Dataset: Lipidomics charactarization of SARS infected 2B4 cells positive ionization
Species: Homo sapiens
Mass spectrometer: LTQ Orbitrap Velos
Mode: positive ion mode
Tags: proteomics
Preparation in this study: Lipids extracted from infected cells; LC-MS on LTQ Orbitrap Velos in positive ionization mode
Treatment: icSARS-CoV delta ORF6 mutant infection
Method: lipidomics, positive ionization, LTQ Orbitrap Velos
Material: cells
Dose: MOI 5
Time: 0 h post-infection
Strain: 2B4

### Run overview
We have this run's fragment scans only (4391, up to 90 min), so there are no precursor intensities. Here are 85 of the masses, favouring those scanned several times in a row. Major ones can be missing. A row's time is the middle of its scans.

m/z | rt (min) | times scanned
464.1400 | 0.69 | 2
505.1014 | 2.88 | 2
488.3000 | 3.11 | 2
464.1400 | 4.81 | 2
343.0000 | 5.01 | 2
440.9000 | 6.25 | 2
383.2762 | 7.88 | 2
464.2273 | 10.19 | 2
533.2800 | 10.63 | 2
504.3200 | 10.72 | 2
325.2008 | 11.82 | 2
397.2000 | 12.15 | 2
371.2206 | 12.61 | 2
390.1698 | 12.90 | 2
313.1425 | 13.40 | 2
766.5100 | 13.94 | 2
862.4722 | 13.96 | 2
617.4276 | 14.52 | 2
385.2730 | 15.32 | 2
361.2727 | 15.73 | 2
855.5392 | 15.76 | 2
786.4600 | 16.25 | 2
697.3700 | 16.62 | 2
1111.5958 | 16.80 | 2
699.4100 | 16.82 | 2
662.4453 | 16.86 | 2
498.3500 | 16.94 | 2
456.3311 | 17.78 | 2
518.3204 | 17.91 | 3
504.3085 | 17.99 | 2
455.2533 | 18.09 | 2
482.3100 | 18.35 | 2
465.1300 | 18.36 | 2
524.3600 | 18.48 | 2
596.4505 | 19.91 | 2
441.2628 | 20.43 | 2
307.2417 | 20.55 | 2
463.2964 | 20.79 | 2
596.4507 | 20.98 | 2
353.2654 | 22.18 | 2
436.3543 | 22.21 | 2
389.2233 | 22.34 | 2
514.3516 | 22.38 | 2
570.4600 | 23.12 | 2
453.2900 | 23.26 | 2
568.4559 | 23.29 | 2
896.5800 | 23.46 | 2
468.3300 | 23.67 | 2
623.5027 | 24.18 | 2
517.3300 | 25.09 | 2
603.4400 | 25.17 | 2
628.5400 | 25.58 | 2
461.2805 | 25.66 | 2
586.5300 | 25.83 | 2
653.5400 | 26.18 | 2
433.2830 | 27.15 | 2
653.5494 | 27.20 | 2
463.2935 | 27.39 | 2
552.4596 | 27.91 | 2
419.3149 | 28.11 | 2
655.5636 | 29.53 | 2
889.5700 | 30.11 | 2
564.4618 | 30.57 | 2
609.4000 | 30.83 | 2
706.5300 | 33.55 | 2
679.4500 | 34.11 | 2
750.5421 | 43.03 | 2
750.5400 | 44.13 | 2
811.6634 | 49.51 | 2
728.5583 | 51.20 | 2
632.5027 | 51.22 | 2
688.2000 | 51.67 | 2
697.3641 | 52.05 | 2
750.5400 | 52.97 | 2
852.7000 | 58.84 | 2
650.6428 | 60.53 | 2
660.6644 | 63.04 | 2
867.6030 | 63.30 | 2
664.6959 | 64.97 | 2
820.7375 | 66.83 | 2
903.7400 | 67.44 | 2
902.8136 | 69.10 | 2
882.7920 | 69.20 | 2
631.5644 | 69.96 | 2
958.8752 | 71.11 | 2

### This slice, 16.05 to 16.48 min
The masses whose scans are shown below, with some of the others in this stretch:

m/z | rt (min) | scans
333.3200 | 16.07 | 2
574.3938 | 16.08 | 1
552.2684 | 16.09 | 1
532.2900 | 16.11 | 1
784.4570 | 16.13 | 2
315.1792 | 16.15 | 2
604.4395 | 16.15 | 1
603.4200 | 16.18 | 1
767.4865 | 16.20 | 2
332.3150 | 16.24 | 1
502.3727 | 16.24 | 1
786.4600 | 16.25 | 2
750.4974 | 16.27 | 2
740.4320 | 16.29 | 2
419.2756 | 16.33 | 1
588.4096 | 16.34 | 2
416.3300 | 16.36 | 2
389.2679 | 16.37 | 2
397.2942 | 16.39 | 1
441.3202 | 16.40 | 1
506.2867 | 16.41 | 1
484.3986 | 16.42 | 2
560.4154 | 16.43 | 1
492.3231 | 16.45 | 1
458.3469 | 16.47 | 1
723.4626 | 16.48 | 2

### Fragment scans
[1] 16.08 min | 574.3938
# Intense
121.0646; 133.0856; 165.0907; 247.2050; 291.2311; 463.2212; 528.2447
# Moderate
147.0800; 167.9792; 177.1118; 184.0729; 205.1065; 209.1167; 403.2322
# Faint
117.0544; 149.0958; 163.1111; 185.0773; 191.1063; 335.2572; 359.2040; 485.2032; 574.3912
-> Tentatively CCCCCCCCCc1ccc(OCCOCCOCCOCCOCCOCCOCCC(=O)O)cc1 (C30H52O9, [M+NH4]+). Estimated probability 0.56.
Candidates for C30H52O9 [M+NH4]+, with the chance of each:
CCCCCCCCCc1ccc(OCCOCCOCCOCCOCCOCCOCCC(=O)O)cc1 0.56
CCCCCCCCCc1ccc(OCCOCCOCCOCCOCCOCCOCC(=O)OC)cc1 0.04
not listed 0.40
Peak formulas, by exact mass:
574.3912: C30H56NO9+ (precursor)
403.2322: C20H35O8+
335.2572: C21H35O3+
291.2311: C19H31O2+
247.2050: C17H27O+
209.1167: C12H17O3+
205.1065: C9H17O5+
191.1063: C12H15O2+
177.1118: C8H17O4+
165.0907: C10H13O2+
163.1111: C11H15O+
149.0958: C10H13O+
147.0800: C10H11O+
133.0856: C6H13O3+
121.0646: C8H9O+
117.0544: C5H9O3+

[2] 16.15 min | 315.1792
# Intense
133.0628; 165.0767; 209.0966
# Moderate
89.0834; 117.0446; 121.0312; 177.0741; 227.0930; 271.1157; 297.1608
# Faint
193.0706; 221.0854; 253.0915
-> Composition C16H27O6+; not identified further. A better scan would help confirm this. Some main peaks are unassigned, so the spectrum may be mixed.

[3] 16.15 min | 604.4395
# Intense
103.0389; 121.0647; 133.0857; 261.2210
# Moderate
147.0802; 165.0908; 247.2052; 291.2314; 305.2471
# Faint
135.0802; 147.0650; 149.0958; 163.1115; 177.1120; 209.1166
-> C32H62NO9+; most likely C32H58O9 as [M+NH4]+. No structure assigned. Estimated probability 0.80.
Candidates for C32H58O9 [M+NH4]+, with the chance of each:
CCCCCCCCCCc1ccc(OCCOCCOCCOCCOCCOCCOCCOCCO)cc1 (in silico) 0.12
not listed 0.88
Peak formulas, by exact mass:
305.2471: C20H33O2+
291.2314: C19H31O2+
261.2210: C18H29O+
247.2052: C17H27O+
209.1166: C12H17O3+
165.0908: C10H13O2+
163.1115: C11H15O+
149.0958: C10H13O+
147.0802: C10H11O+
147.0650: C6H11O4+
135.0802: C9H11O+
121.0647: C8H9O+
103.0389: C4H7O3+

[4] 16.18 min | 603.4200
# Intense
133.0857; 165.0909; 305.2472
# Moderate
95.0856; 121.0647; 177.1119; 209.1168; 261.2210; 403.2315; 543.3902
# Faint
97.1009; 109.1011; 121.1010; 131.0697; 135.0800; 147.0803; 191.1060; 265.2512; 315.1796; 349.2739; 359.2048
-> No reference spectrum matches. Tentative formulas, best first: C31H59N2O9+ 0.30. Fragments with one fitting formula: 133.0857 C6H13O3+, 121.1010 C9H13+, 121.0647 C8H9O+, 109.1011 C8H13+, 97.1009 C7H13+, 95.0856 C7H11+. Possible markers: 133.0857 (polyethylene glycol unit).

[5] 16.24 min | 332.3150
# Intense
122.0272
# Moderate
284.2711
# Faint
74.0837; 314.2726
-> Ion formula probably C19H42NO3+. A better scan would help confirm this. Some main peaks are unassigned, so the spectrum may be mixed.

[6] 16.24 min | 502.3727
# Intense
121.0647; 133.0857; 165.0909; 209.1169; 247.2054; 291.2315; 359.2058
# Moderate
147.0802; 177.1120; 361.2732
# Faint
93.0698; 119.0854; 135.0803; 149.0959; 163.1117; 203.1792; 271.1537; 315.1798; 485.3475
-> [M+NH4]+ of C27H48O7; a weak lead is CCCCCCCCCc1ccc(OCCOCCOCCOCCOCCOCCO)cc1 or something close to it. Estimated probability 0.51. Likely class: Benzene and substituted derivatives.
Candidates for C27H48O7 [M+NH4]+, with the chance of each:
CCCCCCCCCc1ccc(OCCOCCOCCOCCOCCOCCO)cc1 0.37
CCCCCCC(C)(C)c1ccc(OCCOCCOCCOCCOCCOCCO)cc1 0.29
CCC(C)CCC(CC)c1ccc(OCCOCCOCCOCCOCCOCCO)cc1 0.04
not listed 0.30
Peak formulas, by exact mass:
485.3475: C27H49O7+ loss of NH3
359.2058: C18H31O7+
315.1798: C16H27O6+
271.1537: C14H23O5+
247.2054: C17H27O+
209.1169: C12H17O3+
203.1792: C15H23+
165.0909: C10H13O2+
163.1117: C11H15O+
149.0959: C10H13O+
147.0802: C10H11O+
135.0803: C9H11O+
121.0647: C8H9O+
119.0854: C9H11+
93.0698: C7H9+

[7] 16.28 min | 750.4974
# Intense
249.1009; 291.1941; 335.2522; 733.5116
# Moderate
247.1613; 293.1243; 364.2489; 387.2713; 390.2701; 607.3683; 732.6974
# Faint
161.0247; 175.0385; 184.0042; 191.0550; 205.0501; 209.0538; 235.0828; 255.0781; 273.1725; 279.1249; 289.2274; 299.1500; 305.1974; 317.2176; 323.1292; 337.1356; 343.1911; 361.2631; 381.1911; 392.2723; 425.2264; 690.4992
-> Composition C38H72NO13+; not identified further. A better scan would help confirm this. Some main peaks are unassigned, so the spectrum may be mixed.

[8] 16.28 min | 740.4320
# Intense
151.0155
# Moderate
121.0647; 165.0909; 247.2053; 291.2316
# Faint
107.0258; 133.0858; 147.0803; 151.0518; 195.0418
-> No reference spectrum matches. Tentative formulas, best first: C35H67NO13P+ 0.21. Fragments with one fitting formula: 133.0858 C6H13O3+, 121.0647 C8H9O+.

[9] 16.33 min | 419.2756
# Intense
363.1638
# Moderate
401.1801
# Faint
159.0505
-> Ion formula probably C23H40NaO5+. Another ion of the same compound would help confirm this. Some main peaks are unassigned, so the spectrum may be mixed.

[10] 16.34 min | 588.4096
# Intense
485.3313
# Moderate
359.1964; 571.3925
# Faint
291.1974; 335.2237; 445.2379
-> Ion formula probably C31H58NO9+. A better scan would help confirm this.

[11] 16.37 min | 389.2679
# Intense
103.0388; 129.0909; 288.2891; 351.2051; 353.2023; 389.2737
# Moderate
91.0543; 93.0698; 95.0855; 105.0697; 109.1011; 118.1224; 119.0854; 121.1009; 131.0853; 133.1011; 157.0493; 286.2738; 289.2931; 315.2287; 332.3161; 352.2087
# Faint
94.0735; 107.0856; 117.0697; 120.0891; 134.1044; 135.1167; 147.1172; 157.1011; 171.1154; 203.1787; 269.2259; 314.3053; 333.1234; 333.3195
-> Ion formula probably C24H37O4+. This spectrum alone may not be enough to confirm it.

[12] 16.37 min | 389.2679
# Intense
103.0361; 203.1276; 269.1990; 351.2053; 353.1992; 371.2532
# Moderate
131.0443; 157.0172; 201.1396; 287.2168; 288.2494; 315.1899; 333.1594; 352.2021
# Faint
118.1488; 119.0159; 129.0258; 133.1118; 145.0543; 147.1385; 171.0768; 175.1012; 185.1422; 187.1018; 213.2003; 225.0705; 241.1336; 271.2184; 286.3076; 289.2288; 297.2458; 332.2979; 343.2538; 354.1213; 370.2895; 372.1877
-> Ion formula probably C24H37O4+. Some main peaks are unassigned, so the spectrum may be mixed.

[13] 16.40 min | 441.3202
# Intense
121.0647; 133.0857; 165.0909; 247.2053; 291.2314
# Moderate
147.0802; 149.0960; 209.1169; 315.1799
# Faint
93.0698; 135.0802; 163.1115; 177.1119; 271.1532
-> [M+H]+ of C25H44O6; a weak lead is CCCCCCCCCc1ccc(OCCOCCOCCOCCOCCO)cc1 or something close to it. Estimated probability 0.52. Likely class: Phenol ethers.
Candidates for C25H44O6 [M+H]+, with the chance of each:
CCCCCCCCCc1ccc(OCCOCCOCCOCCOCCO)cc1 0.11
CCCCCCC(C)(C)c1ccc(OCCOCCOCCOCCOCCO)cc1 0.09
CCC(C)CCC(CC)c1ccc(OCCOCCOCCOCCOCCO)cc1 0.04
not listed 0.76
Peak formulas, by exact mass:
315.1799: C16H27O6+
291.2314: C19H31O2+
271.1532: C14H23O5+
247.2053: C17H27O+
209.1169: C12H17O3+
165.0909: C10H13O2+
163.1115: C11H15O+
149.0960: C10H13O+
147.0802: C10H11O+
135.0802: C9H11O+
121.0647: C8H9O+
93.0698: C7H9+

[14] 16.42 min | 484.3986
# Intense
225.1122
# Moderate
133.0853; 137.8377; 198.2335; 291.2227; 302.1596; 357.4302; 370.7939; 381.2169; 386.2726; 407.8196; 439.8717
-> Ion formula probably C28H54NO5+. A better scan would help confirm this. Estimated probability 0.79.
Peak formulas, by exact mass:
225.1122: C12H17O4+

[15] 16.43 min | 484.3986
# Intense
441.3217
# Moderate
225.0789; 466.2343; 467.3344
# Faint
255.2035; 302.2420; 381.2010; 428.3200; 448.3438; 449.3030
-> Ion formula probably C28H54NO5+. A better scan would help confirm this. Some main peaks are unassigned, so the spectrum may be mixed.

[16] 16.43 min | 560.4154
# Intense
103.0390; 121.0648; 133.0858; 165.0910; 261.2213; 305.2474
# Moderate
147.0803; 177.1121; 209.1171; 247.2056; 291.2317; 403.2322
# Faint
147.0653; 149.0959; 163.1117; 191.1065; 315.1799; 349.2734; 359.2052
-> Ion formula probably C30H58NO8+. Estimated probability 0.59.
Candidates for C30H54O8 [M+NH4]+, with the chance of each:
CCCCCCCCCCc1ccc(OCCOCCOCCOCCOCCOCCOCCO)cc1 (in silico) 0.07
CCCCCCCC(C)(C)c1ccc(OCCOCCOCCOCCOCCOCCOCCO)cc1 (in silico) 0.03
not listed 0.90
Peak formulas, by exact mass:
403.2322: C20H35O8+
359.2052: C18H31O7+
315.1799: C16H27O6+
305.2474: C20H33O2+
291.2317: C19H31O2+
261.2213: C18H29O+
247.2056: C17H27O+
209.1171: C12H17O3+
191.1065: C12H15O2+
165.0910: C10H13O2+
163.1117: C11H15O+
149.0959: C10H13O+
147.0803: C10H11O+
147.0653: C6H11O4+
121.0648: C8H9O+
103.0390: C4H7O3+

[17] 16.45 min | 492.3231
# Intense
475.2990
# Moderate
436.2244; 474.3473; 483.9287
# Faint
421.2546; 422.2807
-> Ion formula probably C28H47NO4P+. Another ion of the same compound would help confirm this. Estimated probability 0.76.
Peak formulas, by exact mass:
475.2990: C28H44O4P+ loss of NH3
422.2807: C24H41NO3P+ loss of C4H6O

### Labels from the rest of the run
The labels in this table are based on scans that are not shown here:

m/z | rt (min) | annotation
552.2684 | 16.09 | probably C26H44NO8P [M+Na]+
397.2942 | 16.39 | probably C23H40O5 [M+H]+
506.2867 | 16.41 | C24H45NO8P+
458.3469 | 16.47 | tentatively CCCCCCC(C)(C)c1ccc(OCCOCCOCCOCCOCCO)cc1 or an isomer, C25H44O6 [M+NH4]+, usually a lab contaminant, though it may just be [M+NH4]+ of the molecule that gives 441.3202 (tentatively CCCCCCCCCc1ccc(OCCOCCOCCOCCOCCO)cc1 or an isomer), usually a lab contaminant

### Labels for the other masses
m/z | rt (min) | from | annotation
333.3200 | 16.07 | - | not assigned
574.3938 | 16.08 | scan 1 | tentatively CCCCCCCCCc1ccc(OCCOCCOCCOCCOCCOCCOCCC(=O)O)cc1, C30H52O9 [M+NH4]+, usually a lab contaminant
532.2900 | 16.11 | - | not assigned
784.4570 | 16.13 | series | probably a PEG-type polymer or detergent, one of a series with steps of C2H4O
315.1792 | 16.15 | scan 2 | probably C16H27O6+ (the spectrum may be mixed)
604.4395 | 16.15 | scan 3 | probably C32H58O9 [M+NH4]+
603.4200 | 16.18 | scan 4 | not assigned
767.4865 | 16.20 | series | probably a PEG-type polymer or detergent, one of a series with steps of C2H4O
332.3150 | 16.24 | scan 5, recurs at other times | tentatively C19H42NO3+ (the spectrum may be mixed) (perhaps background, or a peak's tail)
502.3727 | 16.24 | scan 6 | tentatively CCCCCCCCCc1ccc(OCCOCCOCCOCCOCCOCCO)cc1 or an isomer, C27H48O7 [M+NH4]+, usually a lab contaminant
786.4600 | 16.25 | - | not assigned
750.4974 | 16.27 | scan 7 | probably C38H72NO13+ (the spectrum may be mixed)
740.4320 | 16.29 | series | probably a PEG-type polymer or detergent, one of a series with steps of C2H4O
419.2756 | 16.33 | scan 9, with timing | probably [M+Na]+ of the molecule that gives 397.2942 (C23H40O5)
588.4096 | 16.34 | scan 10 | tentatively C31H58NO9+
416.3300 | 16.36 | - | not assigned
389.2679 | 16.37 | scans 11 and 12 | tentatively C24H37O4+
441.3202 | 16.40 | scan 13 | tentatively CCCCCCCCCc1ccc(OCCOCCOCCOCCOCCO)cc1 or an isomer, C25H44O6 [M+H]+, usually a lab contaminant
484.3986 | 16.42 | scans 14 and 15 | tentatively C28H54NO5+
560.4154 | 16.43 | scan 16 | tentatively C30H58NO8+
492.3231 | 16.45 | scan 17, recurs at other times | tentatively C28H47NO4P+ (perhaps background, or a peak's tail)
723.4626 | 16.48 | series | probably a PEG-type polymer or detergent, one of a series with steps of C2H4O

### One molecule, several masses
- At 16.39 min, 2 masses probably come from one molecule, C23H40O5: 397.2942 [M+H]+ and 419.2756 [M+Na]+.